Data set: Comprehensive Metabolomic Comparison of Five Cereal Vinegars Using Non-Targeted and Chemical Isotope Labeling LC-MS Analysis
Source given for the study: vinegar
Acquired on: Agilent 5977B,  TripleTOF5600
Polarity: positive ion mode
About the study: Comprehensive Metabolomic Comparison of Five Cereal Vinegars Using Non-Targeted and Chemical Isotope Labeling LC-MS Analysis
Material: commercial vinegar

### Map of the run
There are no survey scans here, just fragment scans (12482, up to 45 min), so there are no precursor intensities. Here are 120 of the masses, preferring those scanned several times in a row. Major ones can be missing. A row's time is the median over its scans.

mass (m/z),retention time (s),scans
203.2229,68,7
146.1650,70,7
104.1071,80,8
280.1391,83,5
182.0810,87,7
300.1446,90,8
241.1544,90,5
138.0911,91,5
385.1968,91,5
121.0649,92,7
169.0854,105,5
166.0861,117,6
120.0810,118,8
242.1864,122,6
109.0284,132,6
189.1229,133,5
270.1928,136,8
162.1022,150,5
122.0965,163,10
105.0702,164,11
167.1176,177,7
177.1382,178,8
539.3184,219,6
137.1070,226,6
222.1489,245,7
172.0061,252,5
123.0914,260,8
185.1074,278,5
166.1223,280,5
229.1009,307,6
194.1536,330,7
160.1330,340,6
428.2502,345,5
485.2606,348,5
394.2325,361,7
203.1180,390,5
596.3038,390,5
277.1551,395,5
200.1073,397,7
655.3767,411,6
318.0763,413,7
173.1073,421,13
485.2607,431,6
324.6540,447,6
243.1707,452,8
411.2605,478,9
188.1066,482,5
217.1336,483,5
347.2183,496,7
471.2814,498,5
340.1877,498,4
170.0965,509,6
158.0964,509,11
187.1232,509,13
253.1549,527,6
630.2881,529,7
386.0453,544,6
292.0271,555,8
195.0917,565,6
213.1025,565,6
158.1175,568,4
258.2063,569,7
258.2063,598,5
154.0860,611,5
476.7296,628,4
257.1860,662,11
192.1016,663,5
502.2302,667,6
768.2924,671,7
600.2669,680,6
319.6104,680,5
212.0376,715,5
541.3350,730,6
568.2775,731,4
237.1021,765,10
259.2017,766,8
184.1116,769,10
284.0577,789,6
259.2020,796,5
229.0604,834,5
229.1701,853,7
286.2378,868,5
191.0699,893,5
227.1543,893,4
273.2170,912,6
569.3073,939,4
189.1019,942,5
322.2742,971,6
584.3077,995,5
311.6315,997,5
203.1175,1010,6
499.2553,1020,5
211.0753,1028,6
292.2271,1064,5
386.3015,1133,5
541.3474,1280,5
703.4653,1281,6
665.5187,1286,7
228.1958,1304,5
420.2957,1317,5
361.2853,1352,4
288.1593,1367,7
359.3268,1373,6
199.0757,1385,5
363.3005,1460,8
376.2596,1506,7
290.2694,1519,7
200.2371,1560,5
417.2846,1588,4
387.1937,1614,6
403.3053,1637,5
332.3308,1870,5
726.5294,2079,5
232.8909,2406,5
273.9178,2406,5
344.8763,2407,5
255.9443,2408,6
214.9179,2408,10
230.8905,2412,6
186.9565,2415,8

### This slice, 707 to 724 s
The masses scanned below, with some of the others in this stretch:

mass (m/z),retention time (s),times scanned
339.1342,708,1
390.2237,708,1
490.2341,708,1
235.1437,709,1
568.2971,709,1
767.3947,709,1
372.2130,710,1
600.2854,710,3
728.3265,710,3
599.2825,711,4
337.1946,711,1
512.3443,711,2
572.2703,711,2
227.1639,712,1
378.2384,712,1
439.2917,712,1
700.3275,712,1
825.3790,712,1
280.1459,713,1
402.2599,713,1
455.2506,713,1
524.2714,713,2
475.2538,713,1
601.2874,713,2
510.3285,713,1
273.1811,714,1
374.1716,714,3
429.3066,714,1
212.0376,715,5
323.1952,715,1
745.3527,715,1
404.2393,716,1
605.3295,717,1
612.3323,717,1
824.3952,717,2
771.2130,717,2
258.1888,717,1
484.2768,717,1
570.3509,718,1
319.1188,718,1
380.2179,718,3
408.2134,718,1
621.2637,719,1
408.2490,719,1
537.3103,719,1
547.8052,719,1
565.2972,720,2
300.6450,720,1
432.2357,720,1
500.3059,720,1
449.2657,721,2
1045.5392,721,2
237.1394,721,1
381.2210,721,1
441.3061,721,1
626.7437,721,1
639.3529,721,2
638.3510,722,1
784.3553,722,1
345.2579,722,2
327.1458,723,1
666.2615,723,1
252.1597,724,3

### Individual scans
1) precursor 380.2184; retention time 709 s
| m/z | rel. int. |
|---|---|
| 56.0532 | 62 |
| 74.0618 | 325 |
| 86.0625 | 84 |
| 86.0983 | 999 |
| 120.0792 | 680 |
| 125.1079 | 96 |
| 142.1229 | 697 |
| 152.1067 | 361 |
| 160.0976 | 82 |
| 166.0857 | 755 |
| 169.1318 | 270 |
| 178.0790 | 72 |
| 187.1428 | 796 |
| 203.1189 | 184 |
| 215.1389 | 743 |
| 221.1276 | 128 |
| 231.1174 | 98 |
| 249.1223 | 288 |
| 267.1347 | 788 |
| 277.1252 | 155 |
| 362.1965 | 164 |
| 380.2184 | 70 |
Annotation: The ion is C19H30N3O5+.
Fragment ions:
- 380.2184 = precursor
- 267.1347 = C13H19N2O4+
- 231.1174 = C18H15+
- 221.1276 = C12H17N2O2+
- 215.1389 = C10H19N2O3+
- 203.1189 = C12H15N2O+
- 166.0857 = C9H12NO2+
- 160.0976 = C7H14NO3+
- 152.1067 = C9H14NO+
- 142.1229 = C8H16NO+
- 125.1079 = C7H13N2+

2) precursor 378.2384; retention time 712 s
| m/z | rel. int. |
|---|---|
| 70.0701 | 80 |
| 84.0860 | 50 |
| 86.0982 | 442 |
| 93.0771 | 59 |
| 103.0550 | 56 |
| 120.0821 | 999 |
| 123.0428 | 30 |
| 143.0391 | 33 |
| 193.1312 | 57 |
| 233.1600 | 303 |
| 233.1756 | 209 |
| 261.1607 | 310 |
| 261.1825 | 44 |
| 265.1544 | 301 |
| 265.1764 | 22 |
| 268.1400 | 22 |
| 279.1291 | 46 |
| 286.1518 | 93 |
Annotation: Tentatively Ile-Phe-Val, CCC(C)C(N)C(=O)NC(Cc1ccccc1)C(=O)NC(C(=O)O)C(C)C or a related isomer (C20H31N3O4, [M+H]+).
Fragment ions:
- 265.1544 = C14H21N2O3+
- 261.1825 = C12H25N2O4+
- 261.1607 = C15H21N2O2+
- 233.1756 = C12H25O4+
- 120.0821 = C8H10N+
- 103.0550 = C8H7+

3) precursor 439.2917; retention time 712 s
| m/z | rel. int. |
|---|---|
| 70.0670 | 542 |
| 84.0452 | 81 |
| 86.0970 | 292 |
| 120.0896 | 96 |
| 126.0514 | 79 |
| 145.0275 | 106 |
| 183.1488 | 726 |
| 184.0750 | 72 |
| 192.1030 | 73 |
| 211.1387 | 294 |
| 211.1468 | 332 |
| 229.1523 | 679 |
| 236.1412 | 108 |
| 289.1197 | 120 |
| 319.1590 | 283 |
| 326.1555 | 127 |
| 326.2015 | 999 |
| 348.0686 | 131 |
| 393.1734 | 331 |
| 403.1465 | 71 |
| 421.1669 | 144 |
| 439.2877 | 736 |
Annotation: Fragments with one fitting formula: 86.0970 C5H12N+, 84.0452 C4H6NO+.

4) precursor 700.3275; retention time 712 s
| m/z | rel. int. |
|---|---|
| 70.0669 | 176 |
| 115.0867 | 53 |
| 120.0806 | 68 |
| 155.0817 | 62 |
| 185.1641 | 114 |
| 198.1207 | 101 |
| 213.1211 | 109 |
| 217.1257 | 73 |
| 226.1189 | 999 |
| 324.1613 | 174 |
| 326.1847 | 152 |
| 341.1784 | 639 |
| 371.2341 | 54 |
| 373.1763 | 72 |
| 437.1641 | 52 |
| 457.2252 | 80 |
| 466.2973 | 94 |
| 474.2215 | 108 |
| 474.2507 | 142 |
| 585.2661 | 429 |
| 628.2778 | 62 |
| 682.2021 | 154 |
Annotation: Fragments with one fitting formula: 120.0806 C8H10N+, 115.0867 C5H11N2O+. Ranked ion formulas (unconfirmed): C39H44F2N5O5+, score 0.39.

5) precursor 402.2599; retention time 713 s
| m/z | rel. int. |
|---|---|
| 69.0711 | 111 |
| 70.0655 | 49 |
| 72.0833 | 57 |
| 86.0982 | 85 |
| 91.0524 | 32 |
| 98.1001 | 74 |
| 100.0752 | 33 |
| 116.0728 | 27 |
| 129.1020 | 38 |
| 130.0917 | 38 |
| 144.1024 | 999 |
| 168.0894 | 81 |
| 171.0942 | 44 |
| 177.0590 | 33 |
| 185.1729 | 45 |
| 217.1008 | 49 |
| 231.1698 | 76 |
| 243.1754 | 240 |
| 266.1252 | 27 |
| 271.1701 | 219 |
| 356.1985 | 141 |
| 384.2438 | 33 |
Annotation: C19H36N3O6+; most likely C19H35N3O6 as [M+H]+. No structure assigned. Class: Carboxylic acids and derivatives.
Fragment ions:
- 271.1701 = C18H23O2+
- 243.1754 = C17H23O+
- 231.1698 = C11H23N2O3+
- 217.1008 = C17H13+
- 144.1024 = C7H14NO2+
- 70.0655 = C4H8N+
- 69.0711 = C5H9+

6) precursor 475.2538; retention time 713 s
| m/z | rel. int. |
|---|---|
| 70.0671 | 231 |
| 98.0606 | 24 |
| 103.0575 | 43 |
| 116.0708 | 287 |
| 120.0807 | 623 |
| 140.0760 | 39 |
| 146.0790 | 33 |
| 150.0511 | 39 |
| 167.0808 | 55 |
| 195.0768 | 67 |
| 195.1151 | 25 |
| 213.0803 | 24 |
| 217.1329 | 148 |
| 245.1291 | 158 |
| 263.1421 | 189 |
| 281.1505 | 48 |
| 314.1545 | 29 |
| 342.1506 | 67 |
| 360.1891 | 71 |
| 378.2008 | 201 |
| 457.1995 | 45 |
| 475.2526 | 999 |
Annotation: Fragments with one fitting formula: 120.0807 C8H10N+, 116.0708 C5H10NO2+. Commonly read as 120.0807 (phenylalanine immonium), though other structures fit.

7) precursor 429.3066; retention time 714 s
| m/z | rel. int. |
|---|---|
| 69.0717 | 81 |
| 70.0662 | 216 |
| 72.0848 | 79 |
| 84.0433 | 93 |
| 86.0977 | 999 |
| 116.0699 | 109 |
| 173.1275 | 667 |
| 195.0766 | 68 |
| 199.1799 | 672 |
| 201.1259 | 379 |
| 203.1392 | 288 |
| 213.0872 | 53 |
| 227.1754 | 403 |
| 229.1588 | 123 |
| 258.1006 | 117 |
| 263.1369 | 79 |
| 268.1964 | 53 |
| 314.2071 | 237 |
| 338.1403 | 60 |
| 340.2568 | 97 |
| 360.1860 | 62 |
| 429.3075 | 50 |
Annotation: C21H41N4O5+; most likely C21H40N4O5 as [M+H]+. No structure assigned.
Fragment ions:
- 429.3075 = precursor
- 314.2071 = C15H28N3O4+
- 263.1369 = C9H19N4O5+
- 229.1588 = C16H21O+
- 227.1754 = C12H23N2O2+
- 213.0872 = C9H13N2O4+
- 203.1392 = C9H19N2O3+
- 201.1259 = C12H15N3+•
- 199.1799 = C11H23N2O+
- 195.0766 = C9H11N2O3+
- 86.0977 = C5H12N+
- 70.0662 = C4H8N+

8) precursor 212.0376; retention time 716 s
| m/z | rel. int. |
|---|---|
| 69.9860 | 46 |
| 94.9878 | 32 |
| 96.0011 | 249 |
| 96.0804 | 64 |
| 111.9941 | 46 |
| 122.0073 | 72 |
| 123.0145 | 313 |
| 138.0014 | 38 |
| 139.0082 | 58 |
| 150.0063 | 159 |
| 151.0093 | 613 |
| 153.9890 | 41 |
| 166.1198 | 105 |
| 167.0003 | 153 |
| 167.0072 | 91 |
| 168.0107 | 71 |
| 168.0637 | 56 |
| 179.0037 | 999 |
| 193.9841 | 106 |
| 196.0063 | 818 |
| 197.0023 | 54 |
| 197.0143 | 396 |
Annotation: C9H10NO3S+; most likely C9H9NO3S as [M+H]+. No structure assigned.
Fragment ions:
- 197.0143 = C8H7NO3S+•
- 196.0063 = C8H6NO3S+
- 179.0037 = C8H5NO2S+•
- 168.0107 = C7H6NO2S+
- 151.0093 = C7H5NOS+•
- 123.0145 = C6H5NS+•
- 122.0073 = C6H4NS+
- 96.0804 = C6H10N+

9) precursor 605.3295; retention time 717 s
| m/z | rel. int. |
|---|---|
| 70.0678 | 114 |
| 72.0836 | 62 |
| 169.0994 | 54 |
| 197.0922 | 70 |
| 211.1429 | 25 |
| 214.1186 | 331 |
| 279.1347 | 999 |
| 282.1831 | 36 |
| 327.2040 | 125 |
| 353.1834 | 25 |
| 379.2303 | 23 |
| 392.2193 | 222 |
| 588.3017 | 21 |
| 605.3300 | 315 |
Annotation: C29H45N6O8+; most likely C29H44N6O8 as [M+H]+. No structure assigned. Class: Polypeptides.
Fragment ions:
- 605.3300 = precursor
- 392.2193 = C20H30N3O5+
- 214.1186 = C9H16N3O3+
- 197.0922 = C9H13N2O3+

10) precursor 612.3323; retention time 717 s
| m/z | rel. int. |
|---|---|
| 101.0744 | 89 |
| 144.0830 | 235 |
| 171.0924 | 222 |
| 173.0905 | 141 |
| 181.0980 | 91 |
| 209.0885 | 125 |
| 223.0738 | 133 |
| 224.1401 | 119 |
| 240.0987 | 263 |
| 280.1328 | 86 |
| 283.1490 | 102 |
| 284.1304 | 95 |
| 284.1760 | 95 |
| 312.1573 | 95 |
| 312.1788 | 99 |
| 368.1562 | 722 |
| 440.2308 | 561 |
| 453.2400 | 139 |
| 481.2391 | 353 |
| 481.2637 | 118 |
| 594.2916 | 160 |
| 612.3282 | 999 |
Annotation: Unknown.

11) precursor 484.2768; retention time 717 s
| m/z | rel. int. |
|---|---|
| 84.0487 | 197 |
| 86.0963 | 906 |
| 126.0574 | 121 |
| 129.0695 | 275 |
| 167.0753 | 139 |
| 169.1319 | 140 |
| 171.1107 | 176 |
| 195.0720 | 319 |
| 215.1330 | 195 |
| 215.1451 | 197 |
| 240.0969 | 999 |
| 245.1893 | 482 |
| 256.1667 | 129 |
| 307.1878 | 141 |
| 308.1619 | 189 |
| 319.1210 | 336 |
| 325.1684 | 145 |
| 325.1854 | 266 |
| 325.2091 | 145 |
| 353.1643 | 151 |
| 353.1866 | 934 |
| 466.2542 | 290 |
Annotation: C22H38N5O7+; most likely C22H37N5O7 as [M+H]+. No structure assigned. Class: Polypeptides.
Fragment ions:
- 353.1866 = C21H25N2O3+
- 325.2091 = C12H29N4O6+
- 325.1684 = C20H23NO3+•
- 308.1619 = C15H22N3O4+
- 307.1878 = C13H27N2O6+
- 256.1667 = C12H22N3O3+
- 240.0969 = C10H14N3O4+
- 215.1451 = C15H19O+
- 195.0720 = C4H11N4O5+
- 129.0695 = C10H9+
- 86.0963 = C5H12N+

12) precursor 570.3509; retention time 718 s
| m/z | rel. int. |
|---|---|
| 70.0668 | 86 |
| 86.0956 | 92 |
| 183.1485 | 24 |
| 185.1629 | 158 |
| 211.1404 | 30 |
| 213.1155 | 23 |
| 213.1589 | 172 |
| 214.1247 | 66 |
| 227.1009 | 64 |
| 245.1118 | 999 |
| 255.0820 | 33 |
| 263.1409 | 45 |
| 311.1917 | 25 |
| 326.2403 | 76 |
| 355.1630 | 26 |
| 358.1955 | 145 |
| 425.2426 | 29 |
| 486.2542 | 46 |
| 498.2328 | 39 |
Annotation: C27H48N5O8+; most likely C27H47N5O8 as [M+H]+. No structure assigned. Class: Polypeptides.
Fragment ions:
- 486.2542 = C21H36N5O8+
- 358.1955 = C11H28N5O8+
- 326.2403 = C12H32N5O5+
- 263.1409 = C14H19N2O3+
- 245.1118 = C8H15N5O4+•
- 214.1247 = C14H16NO+
- 86.0956 = C5H12N+

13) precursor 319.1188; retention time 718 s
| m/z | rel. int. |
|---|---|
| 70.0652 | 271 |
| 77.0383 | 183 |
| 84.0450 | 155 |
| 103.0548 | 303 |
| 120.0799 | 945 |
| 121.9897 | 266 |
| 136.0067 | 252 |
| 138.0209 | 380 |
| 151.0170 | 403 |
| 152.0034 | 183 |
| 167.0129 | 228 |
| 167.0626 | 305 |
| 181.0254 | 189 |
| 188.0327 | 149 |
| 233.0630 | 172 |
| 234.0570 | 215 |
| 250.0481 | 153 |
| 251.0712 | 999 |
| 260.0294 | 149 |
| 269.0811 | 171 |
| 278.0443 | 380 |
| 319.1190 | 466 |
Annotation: Fragments with one fitting formula: 103.0548 C8H7+, 84.0450 C4H6NO+, 77.0383 C6H5+, 70.0652 C4H8N+. Commonly read as 84.0450 (glutamate or glutamine fragment), 70.0652 (proline immonium), though other structures fit.

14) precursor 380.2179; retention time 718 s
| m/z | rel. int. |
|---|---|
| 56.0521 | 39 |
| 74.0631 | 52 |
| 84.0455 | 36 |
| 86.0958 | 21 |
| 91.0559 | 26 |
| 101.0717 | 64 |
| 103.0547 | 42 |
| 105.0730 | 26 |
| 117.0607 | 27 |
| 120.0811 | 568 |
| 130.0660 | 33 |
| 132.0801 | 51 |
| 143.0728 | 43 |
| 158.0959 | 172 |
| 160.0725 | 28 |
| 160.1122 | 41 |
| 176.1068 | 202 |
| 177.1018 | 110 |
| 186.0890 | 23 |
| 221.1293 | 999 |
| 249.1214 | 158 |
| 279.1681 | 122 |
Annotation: Tentatively Thr-Phe-Leu, CC(C)CC(NC(=O)C(Cc1ccccc1)NC(=O)C(N)C(C)O)C(=O)O or a related isomer (C19H29N3O5, [M+H]+). Class: Polypeptides.
Fragment ions:
- 221.1293 = C12H17N2O2+
- 177.1018 = C10H13N2O+
- 176.1068 = C11H14NO+
- 160.1122 = C11H14N+
- 158.0959 = C11H12N+
- 132.0801 = C9H10N+
- 120.0811 = C8H10N+
- 103.0547 = C8H7+
- 101.0717 = C4H9N2O+
Chance of each structure for C19H29N3O5 [M+H]+:
- Thr-Phe-Leu, CC(C)CC(NC(=O)C(Cc1ccccc1)NC(=O)C(N)C(C)O)C(=O)O (0.22)
- Thr-Phe-Ile, CCC(C)C(NC(=O)C(Cc1ccccc1)NC(=O)C(N)C(C)O)C(=O)O (0.09)
- none of these (0.69)

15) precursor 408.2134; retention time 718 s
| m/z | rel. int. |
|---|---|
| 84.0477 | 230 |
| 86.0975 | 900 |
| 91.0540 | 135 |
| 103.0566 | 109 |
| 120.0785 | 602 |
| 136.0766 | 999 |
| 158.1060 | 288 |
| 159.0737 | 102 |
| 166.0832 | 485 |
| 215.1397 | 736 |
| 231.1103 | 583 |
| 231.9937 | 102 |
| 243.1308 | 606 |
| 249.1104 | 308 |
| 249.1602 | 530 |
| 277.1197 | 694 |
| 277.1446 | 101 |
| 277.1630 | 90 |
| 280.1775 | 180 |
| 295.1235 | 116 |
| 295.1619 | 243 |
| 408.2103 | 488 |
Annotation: Tentative composition C20H30N3O6+.
Fragment ions:
- 408.2103 = precursor
- 280.1775 = C12H26NO6+
- 277.1446 = C16H21O4+
- 277.1197 = C14H17N2O4+
- 249.1602 = C14H21N2O2+
- 249.1104 = C9H17N2O6+
- 215.1397 = C10H19N2O3+
- 166.0832 = C4H12N3O4+
- 136.0766 = C8H10NO+
- 91.0540 = C7H7+
- 86.0975 = C5H12N+
Chance of each structure for C20H29N3O6 [M+H]+:
- Ile-Glu-Phe, CCC(C)C(N)C(=O)NC(CCC(=O)O)C(=O)NC(Cc1ccccc1)C(=O)O (0.20)
- Glu-Ile-Phe, CCC(C)C(NC(=O)C(N)CCC(=O)O)C(=O)NC(Cc1ccccc1)C(=O)O (0.11)
- Leu-Glu-Phe, CC(C)CC(N)C(=O)NC(CCC(=O)O)C(=O)NC(Cc1ccccc1)C(=O)O (0.08)
- Glu-Leu-Phe, CC(C)CC(NC(=O)C(N)CCC(=O)O)C(=O)NC(Cc1ccccc1)C(=O)O (0.04)
- none of these (0.57)

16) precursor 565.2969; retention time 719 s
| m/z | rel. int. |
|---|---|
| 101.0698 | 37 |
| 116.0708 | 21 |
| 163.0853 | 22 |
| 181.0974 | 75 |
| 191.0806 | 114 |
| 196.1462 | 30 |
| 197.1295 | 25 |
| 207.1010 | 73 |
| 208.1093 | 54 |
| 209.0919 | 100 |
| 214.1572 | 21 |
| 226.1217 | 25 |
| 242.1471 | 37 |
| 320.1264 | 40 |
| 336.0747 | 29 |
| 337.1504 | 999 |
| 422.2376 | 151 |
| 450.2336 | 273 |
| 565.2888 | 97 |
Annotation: C26H41N6O8+; most likely C26H40N6O8 as [M+H]+. No structure assigned.
Fragment ions:
- 450.2336 = C21H32N5O6+
- 337.1504 = C15H21N4O5+
- 209.0919 = C10H13N2O3+
- 208.1093 = C10H14N3O2+
- 181.0974 = C9H13N2O2+
Chance of each structure for C26H40N6O8 [M+H]+:
- CCC(C)C(NC(=O)C(CCC(N)=O)NC(=O)C1CCCN1C(=O)C1CCC(=O)N1)C(=O)N1CCCC1C(=O)O (in silico) (0.13)
- CC(C)CC(NC(=O)C(CCC(N)=O)NC(=O)C1CCCN1C(=O)C1CCC(=O)N1)C(=O)N1CCCC1C(=O)O (in silico) (0.04)
- none of these (0.83)

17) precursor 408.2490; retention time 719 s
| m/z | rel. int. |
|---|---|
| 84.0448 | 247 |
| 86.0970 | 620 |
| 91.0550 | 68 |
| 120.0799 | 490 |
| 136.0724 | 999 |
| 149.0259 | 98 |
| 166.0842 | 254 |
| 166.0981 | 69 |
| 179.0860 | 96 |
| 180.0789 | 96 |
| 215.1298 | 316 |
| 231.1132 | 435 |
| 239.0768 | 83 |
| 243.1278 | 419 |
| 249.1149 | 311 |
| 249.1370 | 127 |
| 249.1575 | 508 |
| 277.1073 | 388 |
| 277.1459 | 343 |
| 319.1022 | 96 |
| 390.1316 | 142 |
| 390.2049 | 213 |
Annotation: C21H34N3O5+; most likely C21H33N3O5 as [M+H]+. No structure assigned.
Fragment ions:
- 277.1459 = C16H21O4+
- 277.1073 = C15H17O5+
- 249.1370 = C14H19NO3+•
- 243.1278 = C15H17NO2+•
- 231.1132 = C13H15N2O2+
- 215.1298 = C11H19O4+
- 179.0860 = C14H11+
- 166.0981 = C8H12N3O+
- 136.0724 = C3H10N3O3+
- 91.0550 = C7H7+
- 86.0970 = C5H12N+
- 84.0448 = C4H6NO+
Chance of each structure for C21H33N3O5 [M+H]+:
- Tyr-Leu-Leu, CC(C)CC(NC(=O)C(CC(C)C)NC(=O)C(N)Cc1ccc(O)cc1)C(=O)O (0.16)
- Neurotensin 11-13, CCC(C)C(NC(=O)C(N)Cc1ccc(O)cc1)C(=O)NC(CC(C)C)C(=O)O (0.07)
- Leu-Tyr-Leu, CC(C)CC(N)C(=O)NC(Cc1ccc(O)cc1)C(=O)NC(CC(C)C)C(=O)O (0.07)
- Ile-Tyr-Ile, CCC(C)C(N)C(=O)NC(Cc1ccc(O)cc1)C(=O)NC(C(=O)O)C(C)CC (0.06)
- Ile-Tyr-Leu, CCC(C)C(N)C(=O)NC(Cc1ccc(O)cc1)C(=O)NC(CC(C)C)C(=O)O (0.06)
- none of these (0.58)

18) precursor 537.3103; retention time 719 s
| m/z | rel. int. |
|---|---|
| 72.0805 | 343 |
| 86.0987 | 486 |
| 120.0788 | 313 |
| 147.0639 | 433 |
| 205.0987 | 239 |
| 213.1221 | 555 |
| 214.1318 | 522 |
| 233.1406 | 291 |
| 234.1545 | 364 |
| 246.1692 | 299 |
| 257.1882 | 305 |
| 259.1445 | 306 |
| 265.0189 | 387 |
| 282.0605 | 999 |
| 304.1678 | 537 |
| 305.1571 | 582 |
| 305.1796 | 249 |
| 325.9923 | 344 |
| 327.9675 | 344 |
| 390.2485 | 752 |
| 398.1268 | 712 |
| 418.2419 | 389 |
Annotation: Fragments with one fitting formula: 72.0805 C4H10N+.

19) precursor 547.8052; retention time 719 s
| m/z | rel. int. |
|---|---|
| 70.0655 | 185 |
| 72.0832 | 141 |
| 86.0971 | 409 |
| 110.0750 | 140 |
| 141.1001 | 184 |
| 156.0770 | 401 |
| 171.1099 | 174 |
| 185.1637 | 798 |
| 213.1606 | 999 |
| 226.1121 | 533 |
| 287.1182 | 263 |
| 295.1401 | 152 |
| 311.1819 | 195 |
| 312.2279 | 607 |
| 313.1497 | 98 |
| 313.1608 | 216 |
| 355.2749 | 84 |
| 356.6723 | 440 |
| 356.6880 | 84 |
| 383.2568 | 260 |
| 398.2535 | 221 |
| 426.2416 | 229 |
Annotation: Fragments with one fitting formula: 86.0971 C5H12N+, 70.0655 C4H8N+. Commonly read as 86.0971 (leucine or isoleucine immonium), 70.0655 (proline immonium), though other structures fit.

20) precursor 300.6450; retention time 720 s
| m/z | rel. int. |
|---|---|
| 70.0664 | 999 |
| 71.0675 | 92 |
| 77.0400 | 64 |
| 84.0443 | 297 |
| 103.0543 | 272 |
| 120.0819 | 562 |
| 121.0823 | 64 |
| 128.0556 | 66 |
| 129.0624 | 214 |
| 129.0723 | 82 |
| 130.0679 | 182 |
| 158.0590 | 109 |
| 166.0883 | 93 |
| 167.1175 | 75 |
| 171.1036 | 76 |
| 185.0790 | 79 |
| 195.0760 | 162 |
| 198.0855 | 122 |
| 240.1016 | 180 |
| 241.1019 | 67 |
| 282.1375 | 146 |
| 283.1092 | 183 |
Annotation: Fragments with one fitting formula: 84.0443 C4H6NO+, 70.0664 C4H8N+. Commonly read as 84.0443 (glutamate or glutamine fragment), 70.0664 (proline immonium), though other structures fit.

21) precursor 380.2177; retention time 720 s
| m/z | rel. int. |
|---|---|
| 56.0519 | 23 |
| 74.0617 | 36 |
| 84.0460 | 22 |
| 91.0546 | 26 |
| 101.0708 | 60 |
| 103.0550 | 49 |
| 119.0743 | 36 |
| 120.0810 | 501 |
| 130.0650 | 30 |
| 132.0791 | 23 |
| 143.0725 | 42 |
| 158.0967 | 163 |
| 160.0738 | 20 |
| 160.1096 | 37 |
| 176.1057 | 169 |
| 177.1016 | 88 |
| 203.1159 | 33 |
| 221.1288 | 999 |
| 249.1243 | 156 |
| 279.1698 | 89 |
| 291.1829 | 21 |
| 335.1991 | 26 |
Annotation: Tentatively Thr-Phe-Leu, CC(C)CC(NC(=O)C(Cc1ccccc1)NC(=O)C(N)C(C)O)C(=O)O or a related isomer (C19H29N3O5, [M+H]+). Class: Polypeptides.
Fragment ions:
- 279.1698 = C15H23N2O3+
- 249.1243 = C13H17N2O3+
- 221.1288 = C12H17N2O2+
- 177.1016 = C10H13N2O+
- 158.0967 = C11H12N+
- 120.0810 = C8H10N+
- 103.0550 = C8H7+
- 101.0708 = C4H9N2O+
Chance of each structure for C19H29N3O5 [M+H]+:
- Thr-Phe-Leu, CC(C)CC(NC(=O)C(Cc1ccccc1)NC(=O)C(N)C(C)O)C(=O)O (0.22)
- Thr-Phe-Ile, CCC(C)C(NC(=O)C(Cc1ccccc1)NC(=O)C(N)C(C)O)C(=O)O (0.09)
- none of these (0.69)

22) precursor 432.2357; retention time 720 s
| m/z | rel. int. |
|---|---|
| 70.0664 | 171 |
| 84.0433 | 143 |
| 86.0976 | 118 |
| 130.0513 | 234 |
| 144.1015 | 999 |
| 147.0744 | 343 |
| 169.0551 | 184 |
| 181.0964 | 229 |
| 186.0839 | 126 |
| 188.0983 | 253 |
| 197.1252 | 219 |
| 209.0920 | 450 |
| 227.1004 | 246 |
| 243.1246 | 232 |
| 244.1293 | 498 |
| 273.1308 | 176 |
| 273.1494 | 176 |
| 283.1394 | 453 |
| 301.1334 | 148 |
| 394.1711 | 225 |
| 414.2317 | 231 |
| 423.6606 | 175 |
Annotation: Fragments with one fitting formula: 86.0976 C5H12N+, 70.0664 C4H8N+. Commonly read as 70.0664 (proline immonium), though other structures fit.

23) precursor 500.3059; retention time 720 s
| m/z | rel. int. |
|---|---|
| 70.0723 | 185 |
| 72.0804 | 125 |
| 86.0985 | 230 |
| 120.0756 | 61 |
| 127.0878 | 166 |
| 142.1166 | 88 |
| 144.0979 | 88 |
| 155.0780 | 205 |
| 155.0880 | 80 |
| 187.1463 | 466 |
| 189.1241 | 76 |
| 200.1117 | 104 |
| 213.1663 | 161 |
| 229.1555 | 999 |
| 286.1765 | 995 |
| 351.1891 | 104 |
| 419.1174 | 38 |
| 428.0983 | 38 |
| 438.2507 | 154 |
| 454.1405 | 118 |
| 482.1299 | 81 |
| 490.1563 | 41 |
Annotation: Fragments with one fitting formula: 127.0878 C6H11N2O+, 72.0804 C4H10N+.

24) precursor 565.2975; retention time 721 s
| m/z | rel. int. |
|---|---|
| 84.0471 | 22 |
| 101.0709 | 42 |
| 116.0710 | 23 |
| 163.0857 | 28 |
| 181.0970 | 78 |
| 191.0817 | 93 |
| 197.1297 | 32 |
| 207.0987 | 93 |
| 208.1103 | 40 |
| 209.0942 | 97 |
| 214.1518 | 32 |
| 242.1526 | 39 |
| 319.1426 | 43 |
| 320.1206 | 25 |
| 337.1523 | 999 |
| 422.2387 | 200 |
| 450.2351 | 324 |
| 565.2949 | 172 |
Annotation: C26H41N6O8+; most likely C26H40N6O8 as [M+H]+. No structure assigned.
Fragment ions:
- 565.2949 = precursor
- 450.2351 = C21H32N5O6+
- 337.1523 = C15H21N4O5+
- 191.0817 = C10H11N2O2+
- 181.0970 = C9H13N2O2+
- 101.0709 = C4H9N2O+
Chance of each structure for C26H40N6O8 [M+H]+:
- CCC(C)C(NC(=O)C(CCC(N)=O)NC(=O)C1CCCN1C(=O)C1CCC(=O)N1)C(=O)N1CCCC1C(=O)O (in silico) (0.13)
- CC(C)CC(NC(=O)C(CCC(N)=O)NC(=O)C1CCCN1C(=O)C1CCC(=O)N1)C(=O)N1CCCC1C(=O)O (in silico) (0.04)
- none of these (0.83)

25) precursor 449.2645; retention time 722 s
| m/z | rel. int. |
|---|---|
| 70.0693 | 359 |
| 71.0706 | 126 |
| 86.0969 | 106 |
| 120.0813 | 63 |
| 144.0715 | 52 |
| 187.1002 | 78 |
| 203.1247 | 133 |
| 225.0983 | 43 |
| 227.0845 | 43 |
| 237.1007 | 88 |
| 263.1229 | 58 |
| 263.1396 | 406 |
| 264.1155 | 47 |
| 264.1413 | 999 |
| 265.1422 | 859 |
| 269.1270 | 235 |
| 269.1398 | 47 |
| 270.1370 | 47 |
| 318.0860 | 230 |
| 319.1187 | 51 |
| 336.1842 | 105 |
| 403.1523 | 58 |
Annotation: Fragments with one fitting formula: 120.0813 C8H10N+, 86.0969 C5H12N+.

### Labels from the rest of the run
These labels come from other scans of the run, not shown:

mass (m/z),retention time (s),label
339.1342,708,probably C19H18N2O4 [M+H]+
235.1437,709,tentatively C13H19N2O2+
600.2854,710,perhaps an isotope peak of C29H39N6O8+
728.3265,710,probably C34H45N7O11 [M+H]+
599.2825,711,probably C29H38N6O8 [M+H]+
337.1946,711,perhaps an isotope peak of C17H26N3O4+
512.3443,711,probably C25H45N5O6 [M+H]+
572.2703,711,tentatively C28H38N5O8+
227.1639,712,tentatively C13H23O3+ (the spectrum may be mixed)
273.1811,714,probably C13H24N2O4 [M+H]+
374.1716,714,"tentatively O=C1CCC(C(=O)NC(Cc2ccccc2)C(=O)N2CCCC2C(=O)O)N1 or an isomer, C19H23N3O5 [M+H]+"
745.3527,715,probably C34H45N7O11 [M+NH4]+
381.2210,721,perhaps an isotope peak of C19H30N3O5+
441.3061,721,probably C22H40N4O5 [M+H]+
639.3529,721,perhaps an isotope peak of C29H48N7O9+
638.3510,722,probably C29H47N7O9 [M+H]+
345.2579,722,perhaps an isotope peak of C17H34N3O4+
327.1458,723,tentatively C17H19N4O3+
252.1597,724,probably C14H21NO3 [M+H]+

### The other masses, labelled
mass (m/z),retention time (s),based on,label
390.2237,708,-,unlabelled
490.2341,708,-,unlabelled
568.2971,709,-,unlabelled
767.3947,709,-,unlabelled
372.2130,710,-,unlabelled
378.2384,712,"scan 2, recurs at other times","tentatively Ile-Phe-Val or an isomer, C20H31N3O4 [M+H]+ (perhaps background, or a peak's tail)"
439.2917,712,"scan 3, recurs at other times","unlabelled (perhaps background, or a peak's tail)"
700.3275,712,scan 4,unlabelled
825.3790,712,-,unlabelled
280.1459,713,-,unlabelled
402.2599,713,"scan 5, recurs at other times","probably C19H35N3O6 [M+H]+ (perhaps background, or a peak's tail)"
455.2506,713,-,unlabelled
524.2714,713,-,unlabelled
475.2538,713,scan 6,unlabelled
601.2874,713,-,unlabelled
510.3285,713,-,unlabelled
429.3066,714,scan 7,probably C21H40N4O5 [M+H]+
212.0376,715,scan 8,probably C9H9NO3S [M+H]+
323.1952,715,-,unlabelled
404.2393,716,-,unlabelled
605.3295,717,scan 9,probably C29H44N6O8 [M+H]+
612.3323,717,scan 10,unlabelled
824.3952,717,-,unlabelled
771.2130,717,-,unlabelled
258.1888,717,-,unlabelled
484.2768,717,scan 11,probably C22H37N5O7 [M+H]+
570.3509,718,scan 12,probably C27H47N5O8 [M+H]+
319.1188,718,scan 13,unlabelled
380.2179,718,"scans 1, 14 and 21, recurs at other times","tentatively Thr-Phe-Leu or an isomer, C19H29N3O5 [M+H]+ (perhaps background, or a peak's tail)"
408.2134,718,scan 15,tentatively C20H30N3O6+
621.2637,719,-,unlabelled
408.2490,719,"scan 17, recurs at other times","probably C21H33N3O5 [M+H]+ (perhaps background, or a peak's tail)"
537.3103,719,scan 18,unlabelled
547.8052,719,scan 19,unlabelled
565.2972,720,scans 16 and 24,probably C26H40N6O8 [M+H]+
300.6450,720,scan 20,unlabelled
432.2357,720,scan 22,unlabelled
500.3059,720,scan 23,unlabelled
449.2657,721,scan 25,unlabelled
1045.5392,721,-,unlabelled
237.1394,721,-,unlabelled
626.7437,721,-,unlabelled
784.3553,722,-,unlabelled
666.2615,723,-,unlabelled